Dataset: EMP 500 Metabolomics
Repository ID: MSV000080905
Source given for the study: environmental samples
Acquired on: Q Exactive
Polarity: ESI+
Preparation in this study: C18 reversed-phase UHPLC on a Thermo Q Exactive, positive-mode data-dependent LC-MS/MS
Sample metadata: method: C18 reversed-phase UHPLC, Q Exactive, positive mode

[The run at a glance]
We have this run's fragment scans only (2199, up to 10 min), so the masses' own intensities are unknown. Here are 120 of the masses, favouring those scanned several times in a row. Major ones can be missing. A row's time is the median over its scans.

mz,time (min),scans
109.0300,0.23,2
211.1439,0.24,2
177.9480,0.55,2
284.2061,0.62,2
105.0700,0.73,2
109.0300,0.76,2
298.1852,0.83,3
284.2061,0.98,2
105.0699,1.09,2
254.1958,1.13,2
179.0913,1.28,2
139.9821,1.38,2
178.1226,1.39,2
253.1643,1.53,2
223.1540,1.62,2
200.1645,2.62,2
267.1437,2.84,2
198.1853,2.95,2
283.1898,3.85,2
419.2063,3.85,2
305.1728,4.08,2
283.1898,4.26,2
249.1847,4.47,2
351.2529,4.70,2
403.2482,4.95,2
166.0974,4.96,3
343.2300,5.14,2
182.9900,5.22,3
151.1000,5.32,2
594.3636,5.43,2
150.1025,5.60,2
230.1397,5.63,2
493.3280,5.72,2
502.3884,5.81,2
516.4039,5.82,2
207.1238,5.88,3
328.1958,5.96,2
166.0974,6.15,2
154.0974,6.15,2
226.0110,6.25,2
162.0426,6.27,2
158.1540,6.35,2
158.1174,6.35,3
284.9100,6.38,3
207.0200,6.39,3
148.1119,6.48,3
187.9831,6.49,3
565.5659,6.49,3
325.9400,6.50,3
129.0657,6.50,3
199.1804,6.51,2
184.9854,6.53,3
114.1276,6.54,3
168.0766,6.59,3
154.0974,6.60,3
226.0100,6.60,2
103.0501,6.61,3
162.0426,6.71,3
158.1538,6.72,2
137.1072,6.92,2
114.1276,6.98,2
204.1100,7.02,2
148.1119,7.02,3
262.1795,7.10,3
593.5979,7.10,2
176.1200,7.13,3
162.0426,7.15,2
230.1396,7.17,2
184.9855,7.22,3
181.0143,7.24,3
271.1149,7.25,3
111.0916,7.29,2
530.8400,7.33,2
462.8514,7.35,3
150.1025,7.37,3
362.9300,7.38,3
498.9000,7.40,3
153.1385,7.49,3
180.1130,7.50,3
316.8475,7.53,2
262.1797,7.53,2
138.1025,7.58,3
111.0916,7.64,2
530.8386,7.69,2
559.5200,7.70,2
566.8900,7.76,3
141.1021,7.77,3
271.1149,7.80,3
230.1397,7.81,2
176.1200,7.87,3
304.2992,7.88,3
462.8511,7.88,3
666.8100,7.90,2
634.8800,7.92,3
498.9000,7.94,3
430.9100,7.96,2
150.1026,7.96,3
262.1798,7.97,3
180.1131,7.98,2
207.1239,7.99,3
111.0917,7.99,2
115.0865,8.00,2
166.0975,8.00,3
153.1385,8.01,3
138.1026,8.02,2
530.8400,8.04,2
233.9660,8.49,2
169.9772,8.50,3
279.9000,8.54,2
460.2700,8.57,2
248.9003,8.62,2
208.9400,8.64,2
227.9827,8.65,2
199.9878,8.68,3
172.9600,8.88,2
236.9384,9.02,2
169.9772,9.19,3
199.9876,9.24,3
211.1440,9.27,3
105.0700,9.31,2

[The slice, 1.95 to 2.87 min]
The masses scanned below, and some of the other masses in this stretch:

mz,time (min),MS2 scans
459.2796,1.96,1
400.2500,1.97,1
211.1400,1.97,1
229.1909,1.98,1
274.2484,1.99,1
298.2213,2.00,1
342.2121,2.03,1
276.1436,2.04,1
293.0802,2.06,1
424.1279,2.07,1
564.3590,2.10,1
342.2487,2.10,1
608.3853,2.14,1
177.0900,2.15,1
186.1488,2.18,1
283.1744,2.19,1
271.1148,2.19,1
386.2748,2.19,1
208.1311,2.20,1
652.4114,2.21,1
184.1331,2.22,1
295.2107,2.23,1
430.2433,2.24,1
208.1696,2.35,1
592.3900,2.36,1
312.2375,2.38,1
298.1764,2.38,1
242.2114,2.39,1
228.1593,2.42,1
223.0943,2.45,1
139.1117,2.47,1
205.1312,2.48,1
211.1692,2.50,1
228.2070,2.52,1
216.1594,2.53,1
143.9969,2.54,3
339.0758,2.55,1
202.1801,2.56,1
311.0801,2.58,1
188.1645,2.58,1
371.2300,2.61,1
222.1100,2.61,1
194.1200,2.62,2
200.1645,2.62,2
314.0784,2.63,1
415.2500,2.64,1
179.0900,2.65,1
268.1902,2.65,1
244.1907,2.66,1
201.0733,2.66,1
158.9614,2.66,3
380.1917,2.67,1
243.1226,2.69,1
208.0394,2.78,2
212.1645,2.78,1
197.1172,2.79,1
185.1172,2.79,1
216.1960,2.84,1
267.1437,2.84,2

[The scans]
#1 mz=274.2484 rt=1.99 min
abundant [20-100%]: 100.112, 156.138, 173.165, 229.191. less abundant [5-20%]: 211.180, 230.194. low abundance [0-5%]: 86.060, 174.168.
C14H32N3O2+; most likely C14H28N2O2 as [M+NH4]+. No structure assigned. (p = 0.93).
Peak formulas, by exact mass: 100.112 C6H14N+ loss of C8H18N2O2; 156.138 C9H18NO+ loss of C5H14N2O; 173.165 C9H21N2O+ loss of C5H11NO; 211.180 C12H23N2O+; 229.191 C12H25N2O2+ loss of C2H7N

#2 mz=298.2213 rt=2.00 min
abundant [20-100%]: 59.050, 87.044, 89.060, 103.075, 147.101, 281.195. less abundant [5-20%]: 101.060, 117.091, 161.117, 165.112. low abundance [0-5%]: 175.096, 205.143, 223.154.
C13H32NO6+; most likely C13H28O6 as [M+NH4]+. No structure assigned. (p = 1.00). Class: Organooxygen compounds.
Peak formulas, by exact mass: 59.050 C3H7O+; 87.044 C4H7O2+; 89.060 C4H9O2+; 101.060 C5H9O2+; 103.075 C5H11O2+; 117.091 C6H13O2+; 147.101 C7H15O3+; 161.117 C8H17O3+; 165.112 C7H17O4+ loss of C6H15NO2; 205.143 C10H21O4+; 281.195 C13H29O6+ loss of NH3
Chance of each structure for C13H28O6 [M+NH4]+: 0.09 COCCOCCCOCCOCCOCCOC (in silico); 0.03 OCCCOCCCOCCCOCCOCCO (in silico); 0.88 not listed

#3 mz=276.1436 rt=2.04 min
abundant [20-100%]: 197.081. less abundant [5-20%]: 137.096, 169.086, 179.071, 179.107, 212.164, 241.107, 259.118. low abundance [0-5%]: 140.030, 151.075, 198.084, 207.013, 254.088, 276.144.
The ion is C12H22NO6+. (p = 1.00).
Peak formulas, by exact mass: 137.096 C9H13O+ loss of C3H9NO5; 169.086 C9H13O3+ loss of C3H9NO3; 179.071 C10H11O3+; 179.107 C11H15O2+; 197.081 C10H13O4+; 241.107 C12H17O5+ loss of H2O + NH3; 259.118 C12H19O6+ loss of NH3; 276.144 C12H22NO6+ (precursor)

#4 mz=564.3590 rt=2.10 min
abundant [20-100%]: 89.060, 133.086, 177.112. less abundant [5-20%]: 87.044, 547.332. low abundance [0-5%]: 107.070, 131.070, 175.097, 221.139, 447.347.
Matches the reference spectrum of dodecaethylene glycol. Formula C24H50O13, ion [M+NH4]+, structure OCCOCCOCCOCCOCCOCCOCCOCCOCCOCCOCCOCCO. Belongs to Organic oxygen compounds > Organooxygen compounds.
Peak formulas, by exact mass: 87.044 C4H7O2+; 89.060 C4H9O2+ (*CCOCCO); 131.070 C6H11O3+; 133.086 C6H13O3+ (*CCOCCOCCO); 175.097 C8H15O4+; 177.112 C8H17O4+ (*CCOCCOCCOCCO); 221.139 C10H21O5+ (*CCOCCOCCOCCOCCO); 547.332 C24H51O13+ loss of NH3

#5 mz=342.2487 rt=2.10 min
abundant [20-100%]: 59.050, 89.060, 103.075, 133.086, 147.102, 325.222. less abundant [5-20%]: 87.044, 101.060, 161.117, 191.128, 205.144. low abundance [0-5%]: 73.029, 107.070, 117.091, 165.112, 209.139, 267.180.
C15H36NO7+; most likely C15H32O7 as [M+NH4]+. No structure assigned. (p = 1.00). Class: Organooxygen compounds.
Peak formulas, by exact mass: 59.050 C3H7O+; 87.044 C4H7O2+; 89.060 C4H9O2+; 101.060 C5H9O2+; 103.075 C5H11O2+; 107.070 C4H11O3+; 133.086 C6H13O3+; 147.102 C7H15O3+; 161.117 C8H17O3+; 325.222 C15H33O7+ loss of NH3
Chance of each structure for C15H32O7 [M+NH4]+: 0.11 CCOCCOCCOCCOCCOCCOCCOC; 0.08 COCCOCCCOCCOCCOCCOCCOC (in silico); 0.03 OCCCOCCCOCCCOCCOCCOCCO (in silico); 0.78 not listed

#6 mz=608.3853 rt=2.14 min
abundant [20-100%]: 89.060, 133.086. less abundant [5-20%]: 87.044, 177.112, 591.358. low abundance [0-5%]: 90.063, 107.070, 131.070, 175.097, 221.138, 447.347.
Tentative: HO-PEG13-OH (C26H54O14, [M+NH4]+), OCCOCCOCCOCCOCCOCCOCCOCCOCCOCCOCCOCCOCCO, or a close isomer.
Peak formulas, by exact mass: 87.044 C4H7O2+; 89.060 C4H9O2+; 133.086 C6H13O3+; 177.112 C8H17O4+; 221.138 C10H21O5+

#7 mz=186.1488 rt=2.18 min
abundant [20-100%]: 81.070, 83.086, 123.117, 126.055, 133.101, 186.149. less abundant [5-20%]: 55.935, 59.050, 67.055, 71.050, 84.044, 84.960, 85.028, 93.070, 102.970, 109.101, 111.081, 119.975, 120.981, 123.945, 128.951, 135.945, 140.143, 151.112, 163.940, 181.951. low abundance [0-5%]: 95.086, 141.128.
C10H20NO2+; most likely C10H16O2 as [M+NH4]+. No structure assigned. (p = 0.93).
Peak formulas, by exact mass: 59.050 C3H7O+ loss of C7H13NO; 67.055 C5H7+ loss of C5H13NO2; 71.050 C4H7O+ loss of C6H13NO; 81.070 C6H9+ loss of C4H11NO2; 83.086 C6H11+ loss of C4H9NO2; 85.028 C4H5O2+ loss of C6H15N; 93.070 C7H9+; 95.086 C7H11+ loss of C3H9NO2; 109.101 C8H13+ loss of C2H7NO2; 111.081 C7H11O+ loss of C3H9NO; 123.117 C9H15+ loss of CH5NO2; 133.101 C10H13+ loss of 2 H2O + NH3; 141.128 C9H17O+ loss of CH3NO; 151.112 C10H15O+ loss of H2O + NH3; 186.149 C10H20NO2+ (precursor)
Chance of each structure for C10H16O2 [M+NH4]+: 0.11 3,6-dimethyl-octahydro-1-benzofuran-2-one, CC1CCC2C(C1)OC(=O)C2C; 0.07 CC1COC(=O)C2C(C)CCC12; 0.06 Iridodial, CC(C=O)C1CCC(C)C1C=O; 0.76 not listed

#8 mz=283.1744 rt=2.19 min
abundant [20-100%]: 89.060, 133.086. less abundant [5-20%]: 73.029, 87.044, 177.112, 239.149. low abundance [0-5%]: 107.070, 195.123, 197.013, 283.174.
Neutral formula C12H26O7 ([M+H]+); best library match Hexaethylene glycol, SMILES OCCOCCOCCOCCOCCOCCO. Belongs to Organic oxygen compounds / Organooxygen compounds.
Peak formulas, by exact mass: 87.044 C4H7O2+; 89.060 C4H9O2+ (*CCOCCO); 133.086 C6H13O3+ (*CCOCCOCCO); 177.112 C8H17O4+ (*CCOCCOCCOCCO); 195.123 C8H19O5+ (*OCCOCCOCCOCCO); 239.149 C10H23O6+ loss of C2H4O; 283.174 C12H27O7+ (precursor)

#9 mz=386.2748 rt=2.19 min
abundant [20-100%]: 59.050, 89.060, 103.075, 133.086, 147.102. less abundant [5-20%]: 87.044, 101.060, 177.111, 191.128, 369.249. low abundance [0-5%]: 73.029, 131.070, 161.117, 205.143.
C17H40NO8+; most likely C17H36O8 as [M+NH4]+. No structure assigned. (p = 0.99). Class: Organooxygen compounds.
Peak formulas, by exact mass: 59.050 C3H7O+; 87.044 C4H7O2+; 89.060 C4H9O2+; 101.060 C5H9O2+; 103.075 C5H11O2+; 133.086 C6H13O3+; 147.102 C7H15O3+; 177.111 C8H17O4+; 191.128 C9H19O4+; 369.249 C17H37O8+ loss of NH3

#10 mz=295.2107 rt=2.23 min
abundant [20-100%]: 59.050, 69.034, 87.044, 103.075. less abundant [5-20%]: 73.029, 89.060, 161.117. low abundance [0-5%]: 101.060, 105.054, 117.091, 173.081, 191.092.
C14H31O6+; most likely C14H30O6 as [M+H]+. No structure assigned. (p = 0.95). Class: Organooxygen compounds.
Peak formulas, by exact mass: 59.050 C3H7O+; 69.034 C4H5O+; 73.029 C3H5O2+; 87.044 C4H7O2+; 89.060 C4H9O2+; 103.075 C5H11O2+ loss of C9H20O4; 161.117 C8H17O3+ loss of C6H14O3
Chance of each structure for C14H30O6 [M+H]+: 0.08 COCCOCCCOCCCOCCOCCOC (in silico); 0.06 CC(O)COCC(C)OCCOC(C)COCC(C)O; 0.05 CC(O)COC(C)COCCOCC(C)OCC(C)O; 0.03 OCCCOCCCOCCCOCCOCCCO (in silico); 0.78 not listed

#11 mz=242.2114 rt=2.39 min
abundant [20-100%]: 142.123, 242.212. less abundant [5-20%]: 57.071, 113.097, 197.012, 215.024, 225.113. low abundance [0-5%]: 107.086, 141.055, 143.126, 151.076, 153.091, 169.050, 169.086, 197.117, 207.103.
C14H28NO2+; most likely C14H27NO2 as [M+H]+. No structure assigned. (p = 0.77).
Peak formulas, by exact mass: 57.071 C4H9+ loss of C10H19NO2; 113.097 C7H13O+ loss of C7H15NO; 142.123 C8H16NO+ loss of C6H12O; 242.212 C14H28NO2+ (precursor)

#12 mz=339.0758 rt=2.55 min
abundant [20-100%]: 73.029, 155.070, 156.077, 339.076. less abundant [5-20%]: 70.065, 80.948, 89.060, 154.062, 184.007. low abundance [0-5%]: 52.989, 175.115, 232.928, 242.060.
C13H15N4O5S+; most likely C13H14N4O5S as [M+H]+. No structure assigned. (p = 0.98). Class: Benzene and substituted derivatives.
Peak formulas, by exact mass: 70.065 C4H8N+; 73.029 C3H5O2+; 89.060 C4H9O2+; 154.062 C6H8N3O2+ loss of C7H7NO3S; 155.070 C8H11O3+ loss of C5H4N4O2S; 156.077 C6H10N3O2+ loss of C7H5NO3S; 184.007 C7H6NO3S+ loss of C6H9N3O2; 242.060 C9H12N3O3S+ loss of C4H3NO2; 339.076 C13H15N4O5S+ (precursor)
Chance of each structure for C13H14N4O5S [M+H]+: 0.35 COc1cc(NS(=O)(=O)c2ccc(NC=O)cc2)nc(OC)n1; 0.06 COc1cc(OC)nc(NS(=O)(=O)c2ccc(NC=O)cc2)n1 (in silico); 0.59 not listed

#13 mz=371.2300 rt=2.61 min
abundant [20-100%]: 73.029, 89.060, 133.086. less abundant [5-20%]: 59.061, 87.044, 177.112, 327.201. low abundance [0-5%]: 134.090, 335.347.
[M+H]+ of C16H34O9; probably Octaethylene glycol, OCCOCCOCCOCCOCCOCCOCCOCCO or a near isomer. (p = 0.77).
Peak formulas, by exact mass: 73.029 C3H5O2+; 87.044 C4H7O2+; 89.060 C4H9O2+; 133.086 C6H13O3+; 177.112 C8H17O4+ loss of C8H18O5; 327.201 C14H31O8+ loss of C2H4O
Chance of each structure for C16H34O9 [M+H]+: 0.46 Octaethylene glycol, OCCOCCOCCOCCOCCOCCOCCOCCO; 0.54 not listed

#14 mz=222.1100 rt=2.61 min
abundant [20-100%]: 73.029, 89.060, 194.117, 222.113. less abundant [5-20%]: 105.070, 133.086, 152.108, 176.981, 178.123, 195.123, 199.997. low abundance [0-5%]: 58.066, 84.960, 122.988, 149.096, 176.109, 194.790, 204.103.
By mass alone: 152.108 C9H14NO+, 133.086 C6H13O3+, 89.060 C4H9O2+, 73.029 C3H5O2+. Possible markers: 133.086 (polyethylene glycol unit), 89.060 (polyethylene glycol unit).

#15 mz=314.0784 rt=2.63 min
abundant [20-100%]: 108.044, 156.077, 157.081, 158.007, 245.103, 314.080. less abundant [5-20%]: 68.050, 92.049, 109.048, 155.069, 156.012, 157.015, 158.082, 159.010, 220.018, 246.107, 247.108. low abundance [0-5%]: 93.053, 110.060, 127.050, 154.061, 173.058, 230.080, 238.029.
Tentative composition C18H13NNaO3+. This ion alone may not settle the call.

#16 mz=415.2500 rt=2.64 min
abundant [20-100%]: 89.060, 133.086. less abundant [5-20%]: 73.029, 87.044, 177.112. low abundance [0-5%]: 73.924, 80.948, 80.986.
By mass alone: 89.060 C4H9O2+, 87.044 C4H7O2+, 73.029 C3H5O2+. Possible markers: 89.060 (polyethylene glycol unit). Candidate ion formulas, none certain: C22H39O5S+ 0.18; C25H35O5+ 0.16.

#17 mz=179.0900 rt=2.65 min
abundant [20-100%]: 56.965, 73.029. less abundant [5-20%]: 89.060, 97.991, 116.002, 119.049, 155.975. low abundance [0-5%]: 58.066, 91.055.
Tentative composition C7H15O5+. (p = 0.63).
Peak formulas, by exact mass: 73.029 C3H5O2+ loss of C4H10O3; 89.060 C4H9O2+ loss of C3H6O3
Chance of each structure for C7H14O5 [M+H]+: 0.40 2-[2-(2-hydroxyethoxy)ethoxy]ethyl formate, O=COCCOCCOCCO; 0.60 not listed

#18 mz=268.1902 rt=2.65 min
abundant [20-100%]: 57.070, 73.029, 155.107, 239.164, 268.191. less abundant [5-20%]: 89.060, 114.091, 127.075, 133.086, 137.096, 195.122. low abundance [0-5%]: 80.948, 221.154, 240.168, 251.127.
The ion is C15H26NO3+. (p = 0.99).
Peak formulas, by exact mass: 57.070 C4H9+; 73.029 C3H5O2+ loss of C12H21NO; 114.091 C6H12NO+ loss of C9H14O2; 127.075 C7H11O2+ loss of C8H15NO; 137.096 C9H13O+ loss of C6H13NO2; 155.107 C9H15O2+ loss of C6H11NO; 239.164 C14H23O3+ loss of CH3N; 268.191 C15H26NO3+ (precursor)

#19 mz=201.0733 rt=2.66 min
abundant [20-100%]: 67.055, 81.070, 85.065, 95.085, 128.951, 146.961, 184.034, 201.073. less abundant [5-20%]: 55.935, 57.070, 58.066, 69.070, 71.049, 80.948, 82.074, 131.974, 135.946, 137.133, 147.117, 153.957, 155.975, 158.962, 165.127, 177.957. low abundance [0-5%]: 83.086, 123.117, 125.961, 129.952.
Likely inorganic or metal-containing ion. This scan alone may not settle the call. (p = 0.78)

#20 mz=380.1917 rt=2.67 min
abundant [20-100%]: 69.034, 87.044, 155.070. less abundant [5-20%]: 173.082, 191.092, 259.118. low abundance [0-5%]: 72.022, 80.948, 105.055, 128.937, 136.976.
Likely CC(O)CC(=O)OC(C)CC(=O)OC(C)CC(=O)OC(C)CC(=O)O (C16H26O9, [M+NH4]+). (p = 0.78). Class: Carboxylic acids and derivatives.
Peak formulas, by exact mass: 69.034 C4H5O+; 87.044 C4H7O2+; 105.055 C4H9O3+; 155.070 C8H11O3+; 173.082 C8H13O4+; 191.092 C8H15O5+ loss of C8H15NO4; 259.118 C12H19O6+ loss of C4H11NO3
Chance of each structure for C16H26O9 [M+NH4]+: 0.78 CC(O)CC(=O)OC(C)CC(=O)OC(C)CC(=O)OC(C)CC(=O)O; 0.22 not listed

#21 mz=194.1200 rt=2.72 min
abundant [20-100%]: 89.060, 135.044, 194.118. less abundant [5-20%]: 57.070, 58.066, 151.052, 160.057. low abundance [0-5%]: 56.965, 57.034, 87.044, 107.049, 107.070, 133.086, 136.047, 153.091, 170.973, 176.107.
C11H16NO2+; most likely C11H15NO2 as [M+H]+. No structure assigned. (p = 0.80).
Peak formulas, by exact mass: 57.070 C4H9+ loss of C7H7NO2; 58.066 C3H8N+ loss of C8H8O2; 107.049 C7H7O+ loss of C4H9NO; 135.044 C8H7O2+ loss of C3H9N; 153.091 C9H13O2+ loss of C2H3N; 194.118 C11H16NO2+ (precursor)
Chance of each structure for C11H15NO2 [M+H]+: 0.20 Butyl 4-aminobenzoate, CCCCOC(=O)c1ccc(N)cc1; 0.04 pentyl pyridine-4-carboxylate, CCCCCOC(=O)c1ccncc1; 0.76 not listed

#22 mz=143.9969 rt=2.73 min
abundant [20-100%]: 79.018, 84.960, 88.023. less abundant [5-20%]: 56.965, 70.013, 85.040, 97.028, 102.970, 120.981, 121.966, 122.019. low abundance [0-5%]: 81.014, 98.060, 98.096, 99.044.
By mass alone: 79.018 C5H3O+.

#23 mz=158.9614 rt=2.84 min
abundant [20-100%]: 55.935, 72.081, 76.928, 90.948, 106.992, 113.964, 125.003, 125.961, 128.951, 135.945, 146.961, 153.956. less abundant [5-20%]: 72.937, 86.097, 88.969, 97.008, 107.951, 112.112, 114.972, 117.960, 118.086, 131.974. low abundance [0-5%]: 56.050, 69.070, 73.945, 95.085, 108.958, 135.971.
Likely salt cluster ion. (p = 0.80)

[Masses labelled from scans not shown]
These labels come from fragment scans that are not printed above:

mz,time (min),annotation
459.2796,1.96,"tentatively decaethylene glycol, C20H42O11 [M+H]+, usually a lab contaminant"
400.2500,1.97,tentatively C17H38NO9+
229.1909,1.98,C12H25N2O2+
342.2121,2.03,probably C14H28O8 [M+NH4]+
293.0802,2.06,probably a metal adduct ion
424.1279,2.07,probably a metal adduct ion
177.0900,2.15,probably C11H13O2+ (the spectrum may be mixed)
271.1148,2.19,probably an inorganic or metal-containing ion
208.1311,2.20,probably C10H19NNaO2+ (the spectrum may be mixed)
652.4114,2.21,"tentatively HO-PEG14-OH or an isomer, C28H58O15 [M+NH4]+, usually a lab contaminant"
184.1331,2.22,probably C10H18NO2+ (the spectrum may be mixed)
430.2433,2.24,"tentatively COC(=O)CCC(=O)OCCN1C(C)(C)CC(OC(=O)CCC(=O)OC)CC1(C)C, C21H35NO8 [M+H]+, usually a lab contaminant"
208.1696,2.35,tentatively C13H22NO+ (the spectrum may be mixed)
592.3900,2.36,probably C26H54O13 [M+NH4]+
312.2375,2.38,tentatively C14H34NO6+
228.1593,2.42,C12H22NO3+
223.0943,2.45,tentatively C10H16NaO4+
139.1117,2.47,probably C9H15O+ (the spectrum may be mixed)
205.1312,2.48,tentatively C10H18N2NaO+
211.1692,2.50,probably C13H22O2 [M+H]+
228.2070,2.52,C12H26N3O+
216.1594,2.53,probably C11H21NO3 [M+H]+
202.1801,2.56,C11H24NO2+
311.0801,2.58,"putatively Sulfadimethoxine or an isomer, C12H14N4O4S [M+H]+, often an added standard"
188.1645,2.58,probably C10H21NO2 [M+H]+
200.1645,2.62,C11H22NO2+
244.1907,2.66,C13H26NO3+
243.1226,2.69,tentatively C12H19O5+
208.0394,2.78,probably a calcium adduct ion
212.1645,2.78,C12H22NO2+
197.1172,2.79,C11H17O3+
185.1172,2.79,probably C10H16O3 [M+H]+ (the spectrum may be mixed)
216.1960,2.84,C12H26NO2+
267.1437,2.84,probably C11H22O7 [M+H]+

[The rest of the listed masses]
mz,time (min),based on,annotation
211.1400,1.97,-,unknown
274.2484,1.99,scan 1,probably C14H28N2O2 [M+NH4]+
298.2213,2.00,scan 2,probably C13H28O6 [M+NH4]+
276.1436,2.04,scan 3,C12H22NO6+
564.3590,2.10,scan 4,"putatively dodecaethylene glycol, C24H50O13 [M+NH4]+, usually a lab contaminant"
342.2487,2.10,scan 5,probably C15H32O7 [M+NH4]+
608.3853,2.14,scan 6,"tentatively HO-PEG13-OH or an isomer, C26H54O14 [M+NH4]+, usually a lab contaminant"
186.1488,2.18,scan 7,probably C10H16O2 [M+NH4]+
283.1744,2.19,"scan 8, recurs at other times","putatively Hexaethylene glycol, C12H26O7 [M+H]+, usually a lab contaminant (perhaps background, or a peak's tail)"
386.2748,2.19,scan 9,probably C17H36O8 [M+NH4]+
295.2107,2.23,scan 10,probably C14H30O6 [M+H]+
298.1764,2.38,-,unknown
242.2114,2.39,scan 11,probably C14H27NO2 [M+H]+
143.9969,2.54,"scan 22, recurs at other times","unknown (perhaps background, or a peak's tail)"
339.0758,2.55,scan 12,probably C13H14N4O5S [M+H]+
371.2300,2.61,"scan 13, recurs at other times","likely Octaethylene glycol or an isomer, C16H34O9 [M+H]+, usually a lab contaminant (perhaps background, or a peak's tail)"
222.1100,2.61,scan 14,unknown
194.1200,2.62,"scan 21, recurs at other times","probably C11H15NO2 [M+H]+ (perhaps background, or a peak's tail)"
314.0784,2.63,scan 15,tentatively C18H13NNaO3+
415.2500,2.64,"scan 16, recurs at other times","unknown (perhaps background, or a peak's tail)"
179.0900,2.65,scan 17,tentatively C7H15O5+
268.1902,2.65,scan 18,C15H26NO3+
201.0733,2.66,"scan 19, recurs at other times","probably an inorganic or metal-containing ion (perhaps background, or a peak's tail)"
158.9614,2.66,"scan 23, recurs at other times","probably a salt cluster ion (perhaps background, or a peak's tail)"
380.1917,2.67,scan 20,"likely CC(O)CC(=O)OC(C)CC(=O)OC(C)CC(=O)OC(C)CC(=O)O, C16H26O9 [M+NH4]+"